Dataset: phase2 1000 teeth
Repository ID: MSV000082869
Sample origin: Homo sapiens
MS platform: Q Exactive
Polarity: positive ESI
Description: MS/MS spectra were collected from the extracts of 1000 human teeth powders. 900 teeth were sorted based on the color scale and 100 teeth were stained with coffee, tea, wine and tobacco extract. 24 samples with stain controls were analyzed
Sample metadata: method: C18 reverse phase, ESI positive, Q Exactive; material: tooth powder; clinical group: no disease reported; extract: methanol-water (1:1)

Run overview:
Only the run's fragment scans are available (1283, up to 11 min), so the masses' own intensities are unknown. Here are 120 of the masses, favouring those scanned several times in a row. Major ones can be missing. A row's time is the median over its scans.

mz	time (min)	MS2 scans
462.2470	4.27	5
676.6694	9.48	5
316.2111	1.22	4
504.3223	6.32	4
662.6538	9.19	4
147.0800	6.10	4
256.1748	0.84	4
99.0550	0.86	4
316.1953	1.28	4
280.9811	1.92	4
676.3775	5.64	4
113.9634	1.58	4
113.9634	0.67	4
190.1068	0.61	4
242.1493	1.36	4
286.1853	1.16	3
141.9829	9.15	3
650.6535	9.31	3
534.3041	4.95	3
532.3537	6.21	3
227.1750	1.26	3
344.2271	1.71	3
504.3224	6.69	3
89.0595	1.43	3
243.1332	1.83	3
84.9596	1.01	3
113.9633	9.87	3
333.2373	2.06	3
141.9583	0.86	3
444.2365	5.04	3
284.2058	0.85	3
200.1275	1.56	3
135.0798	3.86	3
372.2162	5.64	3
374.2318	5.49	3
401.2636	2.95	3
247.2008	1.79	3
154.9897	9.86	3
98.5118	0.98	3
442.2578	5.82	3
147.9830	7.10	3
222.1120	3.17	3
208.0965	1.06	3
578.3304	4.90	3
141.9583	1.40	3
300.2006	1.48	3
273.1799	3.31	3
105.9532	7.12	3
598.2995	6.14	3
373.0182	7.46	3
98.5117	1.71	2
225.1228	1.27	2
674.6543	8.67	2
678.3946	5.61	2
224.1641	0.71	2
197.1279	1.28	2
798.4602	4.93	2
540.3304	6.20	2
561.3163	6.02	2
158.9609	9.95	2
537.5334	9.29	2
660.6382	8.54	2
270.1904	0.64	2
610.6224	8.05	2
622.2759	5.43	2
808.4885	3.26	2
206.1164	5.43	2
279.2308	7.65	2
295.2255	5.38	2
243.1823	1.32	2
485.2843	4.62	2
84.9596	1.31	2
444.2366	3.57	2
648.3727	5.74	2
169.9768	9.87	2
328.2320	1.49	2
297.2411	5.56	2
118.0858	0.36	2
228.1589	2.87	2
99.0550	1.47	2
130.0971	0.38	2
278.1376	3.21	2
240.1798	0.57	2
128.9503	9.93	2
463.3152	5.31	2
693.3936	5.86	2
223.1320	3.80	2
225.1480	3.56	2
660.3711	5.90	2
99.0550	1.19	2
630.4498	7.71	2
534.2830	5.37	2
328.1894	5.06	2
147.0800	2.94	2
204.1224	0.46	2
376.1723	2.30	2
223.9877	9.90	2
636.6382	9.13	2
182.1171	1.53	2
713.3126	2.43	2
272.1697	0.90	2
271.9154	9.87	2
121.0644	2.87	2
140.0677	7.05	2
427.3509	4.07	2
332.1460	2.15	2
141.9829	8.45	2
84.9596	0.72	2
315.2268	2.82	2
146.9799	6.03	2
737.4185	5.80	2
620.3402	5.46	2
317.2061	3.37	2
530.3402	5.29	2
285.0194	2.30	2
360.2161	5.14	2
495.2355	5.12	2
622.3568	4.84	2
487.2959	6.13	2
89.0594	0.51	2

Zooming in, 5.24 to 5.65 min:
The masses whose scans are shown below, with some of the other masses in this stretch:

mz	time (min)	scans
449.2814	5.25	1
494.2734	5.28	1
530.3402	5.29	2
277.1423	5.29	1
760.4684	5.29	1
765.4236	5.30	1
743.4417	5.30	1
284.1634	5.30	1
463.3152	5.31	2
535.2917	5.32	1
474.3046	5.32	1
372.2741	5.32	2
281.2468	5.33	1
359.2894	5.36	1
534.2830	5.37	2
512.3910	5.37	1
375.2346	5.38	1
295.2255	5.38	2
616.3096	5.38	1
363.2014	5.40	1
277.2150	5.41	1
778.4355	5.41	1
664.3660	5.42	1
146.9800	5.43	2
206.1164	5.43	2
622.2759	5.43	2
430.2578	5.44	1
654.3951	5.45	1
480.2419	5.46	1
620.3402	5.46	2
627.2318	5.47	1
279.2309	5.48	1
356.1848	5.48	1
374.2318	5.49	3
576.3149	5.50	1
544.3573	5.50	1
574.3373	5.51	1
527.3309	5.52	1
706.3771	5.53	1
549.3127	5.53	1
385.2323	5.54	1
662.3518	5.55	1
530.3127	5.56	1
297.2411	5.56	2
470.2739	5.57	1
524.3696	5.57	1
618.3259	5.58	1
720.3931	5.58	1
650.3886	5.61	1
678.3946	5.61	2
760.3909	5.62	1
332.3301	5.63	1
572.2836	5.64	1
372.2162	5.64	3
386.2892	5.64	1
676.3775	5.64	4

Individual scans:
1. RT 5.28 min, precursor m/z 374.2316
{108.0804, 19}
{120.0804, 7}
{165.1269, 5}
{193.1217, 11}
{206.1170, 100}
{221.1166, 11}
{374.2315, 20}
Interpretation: Tentative composition C22H32NO4+.
Peak assignments:
  374.2315 = precursor
  221.1166 = C13H17O3+
  206.1170 = C12H16NO2+
  193.1217 = C12H17O2+
  165.1269 = C11H17O+
  120.0804 = C8H10N+
  108.0804 = C7H10N+

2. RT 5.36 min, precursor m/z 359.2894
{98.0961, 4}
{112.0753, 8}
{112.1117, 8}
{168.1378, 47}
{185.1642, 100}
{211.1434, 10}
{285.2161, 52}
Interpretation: Likely formula C19H38N2O4 ([M+H]+, ion C19H39N2O4+).
Peak assignments:
  285.2161 = C15H29N2O3+ (loss of C4H10O)
  185.1642 = C10H21N2O+
  168.1378 = C10H18NO+
  112.1117 = C7H14N+
  112.0753 = C6H10NO+
  98.0961 = C6H12N+
Ranked candidates for C19H38N2O4 [M+H]+:
  butyl N-[9-(butoxycarbonylamino)nonyl]carbamate, CCCCOC(=O)NCCCCCCCCCNC(=O)OCCCC 0.24
  none of these 0.76

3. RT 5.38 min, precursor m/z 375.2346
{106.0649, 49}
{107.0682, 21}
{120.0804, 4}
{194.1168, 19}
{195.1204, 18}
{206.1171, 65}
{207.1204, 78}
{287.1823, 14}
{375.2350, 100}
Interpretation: Tentative composition C22H32NO4+. The selected precursor is its M+1 isotope peak.

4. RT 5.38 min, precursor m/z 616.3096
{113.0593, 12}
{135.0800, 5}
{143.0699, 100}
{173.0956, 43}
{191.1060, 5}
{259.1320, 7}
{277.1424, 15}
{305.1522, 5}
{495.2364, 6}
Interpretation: Likely formula C33H42O10 ([M+NH4]+, ion C33H46NO10+). Likely class: Benzene and substituted derivatives.
Peak assignments:
  495.2364 = C29H35O7+
  305.1522 = C21H21O2+
  277.1424 = C16H21O4+
  259.1320 = C16H19O3+
  191.1060 = C12H15O2+
  173.0956 = C12H13O+
  143.0699 = C7H11O3+
  135.0800 = C9H11O+
  113.0593 = C6H9O2+

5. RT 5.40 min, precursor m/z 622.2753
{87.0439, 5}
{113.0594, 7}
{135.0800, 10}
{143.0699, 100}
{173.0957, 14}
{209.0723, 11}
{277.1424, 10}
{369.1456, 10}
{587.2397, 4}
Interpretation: Likely formula C32H41ClO9 ([M+NH4]+, ion C32H45ClNO9+). Likely class: Benzene and substituted derivatives.
Peak assignments:
  587.2397 = C32H40ClO8+ (loss of H2O + NH3)
  369.1456 = C19H26ClO5+
  277.1424 = C16H21O4+
  209.0723 = C12H14ClO+
  173.0957 = C12H13O+
  143.0699 = C7H11O3+
  135.0800 = C9H11O+
  113.0594 = C6H9O2+
  87.0439 = C4H7O2+
Ranked candidates for C32H41ClO9 [M+NH4]+:
  C=C(C)C(=O)OCC(O)COc1ccc(C(C)(C)c2ccc(OCC(CCl)OCC(O)COC(=O)C(=C)C)cc2)cc1 (in silico) 0.12
  none of these 0.88

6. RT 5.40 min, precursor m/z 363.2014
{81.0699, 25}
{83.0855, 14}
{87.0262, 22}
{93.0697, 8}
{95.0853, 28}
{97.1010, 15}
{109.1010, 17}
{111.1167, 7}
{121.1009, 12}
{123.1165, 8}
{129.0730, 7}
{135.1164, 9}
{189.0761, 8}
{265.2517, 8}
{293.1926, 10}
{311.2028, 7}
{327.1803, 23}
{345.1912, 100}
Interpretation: Precursor loses H2O to 345.1912, 2 H2O to 327.1803. By mass alone: 135.1164 C10H15+, 123.1165 C9H15+, 121.1009 C9H13+, 111.1167 C8H15+, 109.1010 C8H13+, 97.1010 C7H13+, 95.0853 C7H11+, 93.0697 C7H9+, 83.0855 C6H11+, 81.0699 C6H9+. Candidate ion formulas, none certain: C18H27N4O4+, score 0.48; C17H31O8+, score 0.44. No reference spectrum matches.

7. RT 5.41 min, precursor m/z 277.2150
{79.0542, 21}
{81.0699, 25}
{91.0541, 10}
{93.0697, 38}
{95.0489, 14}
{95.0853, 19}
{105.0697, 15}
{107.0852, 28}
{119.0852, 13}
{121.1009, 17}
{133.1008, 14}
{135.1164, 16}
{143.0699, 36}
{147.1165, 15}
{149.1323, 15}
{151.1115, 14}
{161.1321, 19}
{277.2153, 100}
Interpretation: Composition C18H29O2+; not identified further.
Peak assignments:
  277.2153 = precursor
  161.1321 = C12H17+
  151.1115 = C10H15O+
  149.1323 = C11H17+
  147.1165 = C11H15+
  135.1164 = C10H15+
  133.1008 = C10H13+
  121.1009 = C9H13+
  119.0852 = C9H11+
  107.0852 = C8H11+
  105.0697 = C8H9+
  95.0853 = C7H11+
  95.0489 = C6H7O+
  93.0697 = C7H9+
  91.0541 = C7H7+
  81.0699 = C6H9+
  79.0542 = C6H7+

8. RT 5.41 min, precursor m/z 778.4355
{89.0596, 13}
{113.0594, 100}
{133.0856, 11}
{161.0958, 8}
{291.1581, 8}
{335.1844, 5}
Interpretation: Likely formula C41H60O13 ([M+NH4]+, ion C41H64NO13+). Likely class: Benzene and substituted derivatives.
Peak assignments:
  335.1844 = C19H27O5+
  291.1581 = C17H23O4+
  161.0958 = C11H13O+
  133.0856 = C6H13O3+
  113.0594 = C6H9O2+
  89.0596 = C4H9O2+

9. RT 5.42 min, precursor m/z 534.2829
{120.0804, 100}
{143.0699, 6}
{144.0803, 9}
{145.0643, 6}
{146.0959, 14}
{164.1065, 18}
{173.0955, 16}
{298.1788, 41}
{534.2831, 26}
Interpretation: Candidate ion formulas, none certain: C32H40NO6+, score 0.86. If C32H40NO6+: peaks explained: 298.1788 C19H24NO2+, 173.0955 C12H13O+, 164.1065 C10H14NO+, 146.0959 C10H12N+, 145.0643 C10H9O+, 144.0803 C10H10N+, 143.0699 C7H11O3+, 120.0804 C8H10N+. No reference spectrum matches.

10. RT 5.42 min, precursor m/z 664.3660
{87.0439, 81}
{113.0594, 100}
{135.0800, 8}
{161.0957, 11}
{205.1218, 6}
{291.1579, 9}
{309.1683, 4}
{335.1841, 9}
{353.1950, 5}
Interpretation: Likely formula C35H50O11 ([M+NH4]+, ion C35H54NO11+). Likely class: Benzene and substituted derivatives.
Peak assignments:
  353.1950 = C19H29O6+
  335.1841 = C19H27O5+
  309.1683 = C17H25O5+
  291.1579 = C17H23O4+
  205.1218 = C13H17O2+
  161.0957 = C11H13O+
  135.0800 = C9H11O+
  113.0594 = C6H9O2+
  87.0439 = C4H7O2+

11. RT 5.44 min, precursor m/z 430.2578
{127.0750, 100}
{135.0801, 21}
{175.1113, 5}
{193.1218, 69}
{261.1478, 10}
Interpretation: Likely formula C25H32O5 ([M+NH4]+, ion C25H36NO5+). Likely class: Benzene and substituted derivatives.
Peak assignments:
  261.1478 = C16H21O3+
  193.1218 = C12H17O2+
  175.1113 = C12H15O+
  135.0801 = C9H11O+
  127.0750 = C7H11O2+
Ranked candidates for C25H32O5 [M+NH4]+:
  C=C(C)C(=O)OC(C)COc1ccc(C(C)(C)c2ccc(OCC(C)O)cc2)cc1 (in silico) 0.15
  none of these 0.85

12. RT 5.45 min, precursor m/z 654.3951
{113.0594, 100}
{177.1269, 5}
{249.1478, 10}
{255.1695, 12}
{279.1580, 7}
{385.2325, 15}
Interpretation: Tentative composition C33H56N3O10+. Likely class: Carboxylic acids and derivatives.
Peak assignments:
  385.2325 = C19H33N2O6+
  279.1580 = C16H23O4+
  255.1695 = C13H23N2O3+
  249.1478 = C15H21O3+
  177.1269 = C12H17O+
  113.0594 = C6H9O2+

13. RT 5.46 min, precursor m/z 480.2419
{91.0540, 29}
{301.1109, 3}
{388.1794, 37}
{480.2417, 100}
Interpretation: Formula only (level 4): ion C21H38NO11+; adduct uncertain.
Peak assignments:
  480.2417 = precursor
  388.1794 = C14H30NO11+ (loss of C7H8)
  301.1109 = C10H21O10+
  91.0540 = C7H7+

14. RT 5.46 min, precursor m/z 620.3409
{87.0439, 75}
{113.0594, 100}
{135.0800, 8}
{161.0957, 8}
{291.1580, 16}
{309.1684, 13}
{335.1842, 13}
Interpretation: Level 3: related to the [M+NH4]+ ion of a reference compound, C=C(C)C(=O)OCCOCCOCCOc1ccc(C(C)(C)c2ccc(OCCOCCOCCOC(=O)C(=C)C)cc2)cc1, with -C2H2 (-26.0157 Da). Ion C33H50NO10+, neutral C33H46O10. The formula is firmer than the structure.
Peak assignments:
  335.1842 = C19H27O5+
  309.1684 = C17H25O5+
  291.1580 = C17H23O4+
  161.0957 = C11H13O+
  135.0800 = C9H11O+
  113.0594 = C6H9O2+
  87.0439 = C4H7O2+

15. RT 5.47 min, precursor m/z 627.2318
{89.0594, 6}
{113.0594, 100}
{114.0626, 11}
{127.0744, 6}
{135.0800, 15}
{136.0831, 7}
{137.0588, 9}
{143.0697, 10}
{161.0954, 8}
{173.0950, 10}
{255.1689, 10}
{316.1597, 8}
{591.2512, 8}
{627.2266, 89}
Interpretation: Appears at about the same time as scan 5, and the two masses fit one molecule, C32H41ClO9, as [M+NH4]+ there and [M+Na]+ here. Without that clue: By mass alone: 143.0697 C7H11O3+, 135.0800 C9H11O+, 113.0594 C6H9O2+, 89.0594 C4H9O2+. No formula scored well. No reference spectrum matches.

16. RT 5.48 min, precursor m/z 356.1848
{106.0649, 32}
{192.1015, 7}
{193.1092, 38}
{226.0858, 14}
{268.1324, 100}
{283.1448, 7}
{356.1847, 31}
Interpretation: Composition C21H26NO4+; not identified further.
Peak assignments:
  356.1847 = precursor
  268.1324 = C17H18NO2+ (loss of C4H8O2)
  226.0858 = C14H12NO2+
  193.1092 = C11H15NO2+•
  192.1015 = C11H14NO2+
  106.0649 = C7H8N+

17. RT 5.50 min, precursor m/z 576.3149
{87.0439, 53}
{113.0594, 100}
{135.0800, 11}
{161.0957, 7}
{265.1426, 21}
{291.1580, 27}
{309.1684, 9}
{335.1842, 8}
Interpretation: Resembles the [M+NH4]+ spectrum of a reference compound (C=C(C)C(=O)OCCOCCOCCOc1ccc(C(C)(C)c2ccc(OCCOCCOCCOC(=O)C(=C)C)cc2)cc1, m/z 646.3586); the precursor differs by -C4H6O. Formula C31H42O9, [M+NH4]+. The scaffold is a hypothesis.
Peak assignments:
  335.1842 = C19H27O5+
  309.1684 = C17H25O5+
  291.1580 = C17H23O4+
  265.1426 = C15H21O4+
  161.0957 = C11H13O+
  135.0800 = C9H11O+
  113.0594 = C6H9O2+
  87.0439 = C4H7O2+

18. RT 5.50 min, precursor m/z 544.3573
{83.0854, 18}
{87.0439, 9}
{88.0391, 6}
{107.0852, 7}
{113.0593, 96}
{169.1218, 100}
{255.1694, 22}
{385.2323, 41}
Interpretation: Tentative composition C27H50N3O8+.
Peak assignments:
  385.2323 = C19H33N2O6+
  255.1694 = C13H23N2O3+
  169.1218 = C10H17O2+
  113.0593 = C6H9O2+
  107.0852 = C8H11+
  88.0391 = C3H6NO2+
  87.0439 = C4H7O2+
  83.0854 = C6H11+

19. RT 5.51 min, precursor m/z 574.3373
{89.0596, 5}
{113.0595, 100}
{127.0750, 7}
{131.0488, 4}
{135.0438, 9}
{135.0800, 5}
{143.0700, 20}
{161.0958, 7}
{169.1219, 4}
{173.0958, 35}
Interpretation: By mass alone: 143.0700 C7H11O3+, 135.0800 C9H11O+, 127.0750 C7H11O2+, 113.0595 C6H9O2+. Candidate ion formulas, none certain: C32H48NO8+, score 0.25; C29H52NO8S+, score 0.13. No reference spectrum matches.

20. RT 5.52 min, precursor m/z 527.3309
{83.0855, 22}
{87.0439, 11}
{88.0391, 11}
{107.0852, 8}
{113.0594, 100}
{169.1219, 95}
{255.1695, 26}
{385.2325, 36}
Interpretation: Tentative composition C27H47N2O8+.
Peak assignments:
  385.2325 = C19H33N2O6+
  255.1695 = C13H23N2O3+
  169.1219 = C10H17O2+
  113.0594 = C6H9O2+
  107.0852 = C8H11+
  88.0391 = C3H6NO2+
  87.0439 = C4H7O2+
  83.0855 = C6H11+

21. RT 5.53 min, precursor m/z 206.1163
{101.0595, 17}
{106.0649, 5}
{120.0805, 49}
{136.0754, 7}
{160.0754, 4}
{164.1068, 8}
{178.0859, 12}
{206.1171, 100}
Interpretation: Composition C12H16NO2+; not identified further.
Peak assignments:
  206.1171 = precursor
  178.0859 = C10H12NO2+ (loss of C2H4)
  164.1068 = C10H14NO+ (loss of C2H2O)
  160.0754 = C10H10NO+ (loss of C2H6O)
  136.0754 = C8H10NO+ (loss of C4H6O)
  120.0805 = C8H10N+ (loss of C4H6O2)
  106.0649 = C7H8N+
  101.0595 = C5H9O2+

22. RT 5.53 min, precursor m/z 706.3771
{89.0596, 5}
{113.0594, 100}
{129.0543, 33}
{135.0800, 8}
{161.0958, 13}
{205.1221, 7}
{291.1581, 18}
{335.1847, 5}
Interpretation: Candidate ion formulas, none certain: C37H56NO12+, score 0.53. The first would be C37H52O12 as [M+NH4]+. If C37H56NO12+: fragment formulas: 335.1847 C19H27O5+, 291.1581 C17H23O4+, 205.1221 C13H17O2+, 161.0958 C11H13O+, 135.0800 C9H11O+, 129.0543 C6H9O3+, 113.0594 C6H9O2+, 89.0596 C4H9O2+. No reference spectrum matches.

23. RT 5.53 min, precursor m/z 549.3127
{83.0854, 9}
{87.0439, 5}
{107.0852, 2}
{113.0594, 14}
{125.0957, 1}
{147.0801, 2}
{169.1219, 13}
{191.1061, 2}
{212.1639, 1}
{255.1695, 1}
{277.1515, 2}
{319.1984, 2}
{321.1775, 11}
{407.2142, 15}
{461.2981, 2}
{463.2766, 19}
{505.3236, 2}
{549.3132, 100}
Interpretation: Likely formula C27H46N2O8 ([M+Na]+, ion C27H46N2NaO8+). Likely class: Carboxylic acids and derivatives.
Peak assignments:
  549.3132 = precursor
  505.3236 = C26H46N2NaO6+ (loss of CO2)
  463.2766 = C23H40N2NaO6+ (loss of C4H6O2)
  407.2142 = C19H32N2NaO6+
  321.1775 = C15H26N2NaO4+
  319.1984 = C16H28N2NaO3+
  277.1515 = C13H22N2NaO3+
  255.1695 = C13H23N2O3+
  212.1639 = C12H22NO2+
  191.1061 = C12H15O2+
  169.1219 = C10H17O2+
  147.0801 = C10H11O+
  125.0957 = C8H13O+
  113.0594 = C6H9O2+
  107.0852 = C8H11+
  87.0439 = C4H7O2+
  83.0854 = C6H11+

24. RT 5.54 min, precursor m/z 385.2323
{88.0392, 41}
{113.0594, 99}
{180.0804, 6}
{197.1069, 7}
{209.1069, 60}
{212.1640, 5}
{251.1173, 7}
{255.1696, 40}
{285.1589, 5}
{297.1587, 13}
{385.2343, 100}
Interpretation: Tentatively C=C(C)C(=O)OCCOC(=O)NC1CC(C)(C)CC(C)(CNC(=O)OC)C1 or a related isomer (C19H32N2O6, [M+H]+). Likely class: Carboxylic acids and derivatives.
Peak assignments:
  385.2343 = precursor
  297.1587 = C18H21N2O2+
  285.1589 = C17H21N2O2+
  255.1696 = C13H23N2O3+
  212.1640 = C12H22NO2+
  209.1069 = C14H13N2+
  197.1069 = C13H13N2+
  180.0804 = C13H10N+
  113.0594 = C6H9O2+
  88.0392 = C3H6NO2+
Ranked candidates for C19H32N2O6 [M+H]+:
  C=C(C)C(=O)OCCOC(=O)NC1CC(C)(C)CC(C)(CNC(=O)OC)C1 0.41
  C=C(C)C(=O)OCCOC(=O)NCC1(C)CC(NC(=O)OC)CC(C)(C)C1 (in silico) 0.08
  none of these 0.51

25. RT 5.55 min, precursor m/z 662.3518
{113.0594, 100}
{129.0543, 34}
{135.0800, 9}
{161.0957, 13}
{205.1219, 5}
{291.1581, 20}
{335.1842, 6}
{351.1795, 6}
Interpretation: Level 3: related to the [M+NH4]+ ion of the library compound, C=C(C)C(=O)OCCOCCOCCOc1ccc(C(C)(C)c2ccc(OCCOCCOCCOC(=O)C(=C)C)cc2)cc1, with +O (+15.9949 Da). Formula C35H48O11, [M+NH4]+. Treat the relationship as a lead only.
Peak assignments:
  351.1795 = C19H27O6+
  335.1842 = C19H27O5+
  291.1581 = C17H23O4+
  205.1219 = C13H17O2+
  161.0957 = C11H13O+
  135.0800 = C9H11O+
  129.0543 = C6H9O3+
  113.0594 = C6H9O2+

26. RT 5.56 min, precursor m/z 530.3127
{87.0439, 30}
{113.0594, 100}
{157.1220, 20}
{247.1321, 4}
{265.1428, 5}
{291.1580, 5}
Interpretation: Candidate ion formulas, none certain: C27H48NO7S+, score 0.88. The first would be C27H47NO7S as [M+H]+. If C27H48NO7S+: fragment formulas: 291.1580 C17H23O4+, 265.1428 C15H21O4+, 247.1321 C15H19O3+, 157.1220 C9H17O2+, 113.0594 C6H9O2+, 87.0439 C4H7O2+. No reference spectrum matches.

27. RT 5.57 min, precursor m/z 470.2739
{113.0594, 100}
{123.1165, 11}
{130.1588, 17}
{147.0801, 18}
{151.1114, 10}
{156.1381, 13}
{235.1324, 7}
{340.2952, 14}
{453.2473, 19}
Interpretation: Tentative composition C24H40NO8+.
Peak assignments:
  453.2473 = C24H37O8+ (loss of NH3)
  235.1324 = C14H19O3+
  156.1381 = C9H18NO+
  151.1114 = C10H15O+
  147.0801 = C10H11O+
  130.1588 = C8H20N+
  123.1165 = C9H15+
  113.0594 = C6H9O2+

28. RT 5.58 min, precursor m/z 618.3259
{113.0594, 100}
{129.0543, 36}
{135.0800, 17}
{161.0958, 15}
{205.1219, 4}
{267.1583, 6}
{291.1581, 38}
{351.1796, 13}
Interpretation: Tentatively C=C(C)C(=O)OCCOCC(O)COc1ccc(C(C)(C)c2ccc(OCC(O)COCCOC(=O)C(=C)C)cc2)cc1 or a related isomer (C33H44O10, [M+NH4]+). Likely class: Benzene and substituted derivatives.
Peak assignments:
  351.1796 = C19H27O6+
  291.1581 = C17H23O4+
  267.1583 = C15H23O4+
  205.1219 = C13H17O2+
  161.0958 = C11H13O+
  135.0800 = C9H11O+
  129.0543 = C6H9O3+
  113.0594 = C6H9O2+

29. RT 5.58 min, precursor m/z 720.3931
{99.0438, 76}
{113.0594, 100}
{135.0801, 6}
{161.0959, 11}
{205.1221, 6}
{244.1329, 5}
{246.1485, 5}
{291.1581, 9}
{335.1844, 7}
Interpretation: Tentative composition C38H58NO12+.
Peak assignments:
  335.1844 = C19H27O5+
  291.1581 = C17H23O4+
  246.1485 = C15H20NO2+
  244.1329 = C15H18NO2+
  205.1221 = C13H17O2+
  161.0959 = C11H13O+
  135.0801 = C9H11O+
  113.0594 = C6H9O2+
  99.0438 = C5H7O2+

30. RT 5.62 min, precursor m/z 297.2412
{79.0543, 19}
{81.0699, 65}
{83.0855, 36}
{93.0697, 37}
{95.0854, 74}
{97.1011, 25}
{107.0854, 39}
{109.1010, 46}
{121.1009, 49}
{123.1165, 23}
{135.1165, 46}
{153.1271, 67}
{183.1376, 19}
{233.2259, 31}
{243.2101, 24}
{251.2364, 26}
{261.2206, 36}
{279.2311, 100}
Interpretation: Likely the lipid FA 18:2;O (C18H32O3, [M+H]+).
Peak assignments:
  279.2311 = C18H31O2+ (loss of H2O)
  261.2206 = C18H29O+ (loss of 2 H2O)
  251.2364 = C17H31O+ (loss of CH2O2)
  243.2101 = C18H27+ (loss of 3 H2O)
  233.2259 = C17H29+ (loss of CH2O2 + H2O)
  183.1376 = C11H19O2+
  153.1271 = C10H17O+
  135.1165 = C10H15+
  123.1165 = C9H15+
  121.1009 = C9H13+
  109.1010 = C8H13+
  107.0854 = C8H11+
  97.1011 = C7H13+
  95.0854 = C7H11+
  93.0697 = C7H9+
  83.0855 = C6H11+
  81.0699 = C6H9+
  79.0543 = C6H7+

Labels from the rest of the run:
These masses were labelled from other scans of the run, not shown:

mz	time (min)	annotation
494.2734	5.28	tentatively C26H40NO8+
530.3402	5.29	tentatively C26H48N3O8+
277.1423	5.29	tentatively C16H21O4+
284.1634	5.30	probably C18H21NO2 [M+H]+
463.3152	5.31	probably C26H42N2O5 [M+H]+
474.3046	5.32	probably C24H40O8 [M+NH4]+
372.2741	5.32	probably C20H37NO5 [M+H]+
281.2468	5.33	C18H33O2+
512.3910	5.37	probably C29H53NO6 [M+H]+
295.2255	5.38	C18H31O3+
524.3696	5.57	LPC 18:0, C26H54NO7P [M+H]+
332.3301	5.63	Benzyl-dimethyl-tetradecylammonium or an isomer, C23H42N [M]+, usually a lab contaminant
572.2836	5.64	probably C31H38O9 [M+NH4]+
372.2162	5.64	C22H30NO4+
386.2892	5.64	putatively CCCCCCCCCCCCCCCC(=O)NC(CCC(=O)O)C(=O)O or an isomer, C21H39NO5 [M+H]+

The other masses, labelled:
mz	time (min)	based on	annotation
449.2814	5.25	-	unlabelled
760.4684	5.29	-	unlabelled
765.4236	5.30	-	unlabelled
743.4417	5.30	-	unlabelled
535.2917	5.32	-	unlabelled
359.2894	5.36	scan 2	probably C19H38N2O4 [M+H]+
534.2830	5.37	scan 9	unlabelled
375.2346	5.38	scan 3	perhaps an isotope peak of C22H32NO4+
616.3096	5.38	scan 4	probably C33H42O10 [M+NH4]+
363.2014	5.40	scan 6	unlabelled
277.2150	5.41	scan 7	C18H29O2+
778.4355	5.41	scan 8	probably C41H60O13 [M+NH4]+
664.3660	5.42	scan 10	probably C35H50O11 [M+NH4]+
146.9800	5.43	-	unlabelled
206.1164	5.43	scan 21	C12H16NO2+
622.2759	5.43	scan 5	probably C32H41ClO9 [M+NH4]+
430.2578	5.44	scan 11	probably C25H32O5 [M+NH4]+
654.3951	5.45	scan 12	tentatively C33H56N3O10+
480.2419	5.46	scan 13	C21H38NO11+
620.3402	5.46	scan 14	probably C33H46O10 [M+NH4]+
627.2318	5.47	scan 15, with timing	probably [M+Na]+ of the molecule that gives 622.2759 (C32H41ClO9)
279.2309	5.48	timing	probably [M+H-H2O]+ of the molecule that gives 297.2411 (likely FA 18:2;O)
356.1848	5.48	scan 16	C21H26NO4+
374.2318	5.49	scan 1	tentatively C22H32NO4+
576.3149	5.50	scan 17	probably C31H42O9 [M+NH4]+
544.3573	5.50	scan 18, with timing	probably [M+NH4]+ of the molecule that gives 549.3127 (C27H46N2O8)
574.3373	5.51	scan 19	unlabelled
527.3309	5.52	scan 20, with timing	probably [M+H]+ of the molecule that gives 549.3127 (C27H46N2O8)
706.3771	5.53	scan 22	unlabelled
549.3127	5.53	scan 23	probably C27H46N2O8 [M+Na]+
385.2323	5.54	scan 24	tentatively C=C(C)C(=O)OCCOC(=O)NC1CC(C)(C)CC(C)(CNC(=O)OC)C1 or an isomer, C19H32N2O6 [M+H]+, usually a lab contaminant
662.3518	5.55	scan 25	probably C35H48O11 [M+NH4]+
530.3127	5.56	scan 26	unlabelled
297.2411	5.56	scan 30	likely FA 18:2;O, C18H32O3 [M+H]+
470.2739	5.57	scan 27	tentatively C24H40NO8+
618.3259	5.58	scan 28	tentatively C=C(C)C(=O)OCCOCC(O)COc1ccc(C(C)(C)c2ccc(OCC(O)COCCOC(=O)C(=C)C)cc2)cc1 or an isomer, C33H44O10 [M+NH4]+
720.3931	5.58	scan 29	tentatively C38H58NO12+
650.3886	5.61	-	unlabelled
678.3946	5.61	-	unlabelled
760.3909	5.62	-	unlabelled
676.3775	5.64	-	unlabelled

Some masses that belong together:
- At 5.43 min, 2 masses probably come from one molecule, C32H41ClO9: 622.2759 [M+NH4]+ and 627.2318 [M+Na]+.
- At 5.53 min, 3 masses probably come from one molecule, C27H46N2O8: 549.3127 [M+Na]+, 527.3309 [M+H]+ and 544.3573 [M+NH4]+.
- At 5.56 min, 2 masses probably come from one molecule, likely FA 18:2;O (C18H32O3): 297.2411 [M+H]+ and 279.2309 [M+H-H2O]+.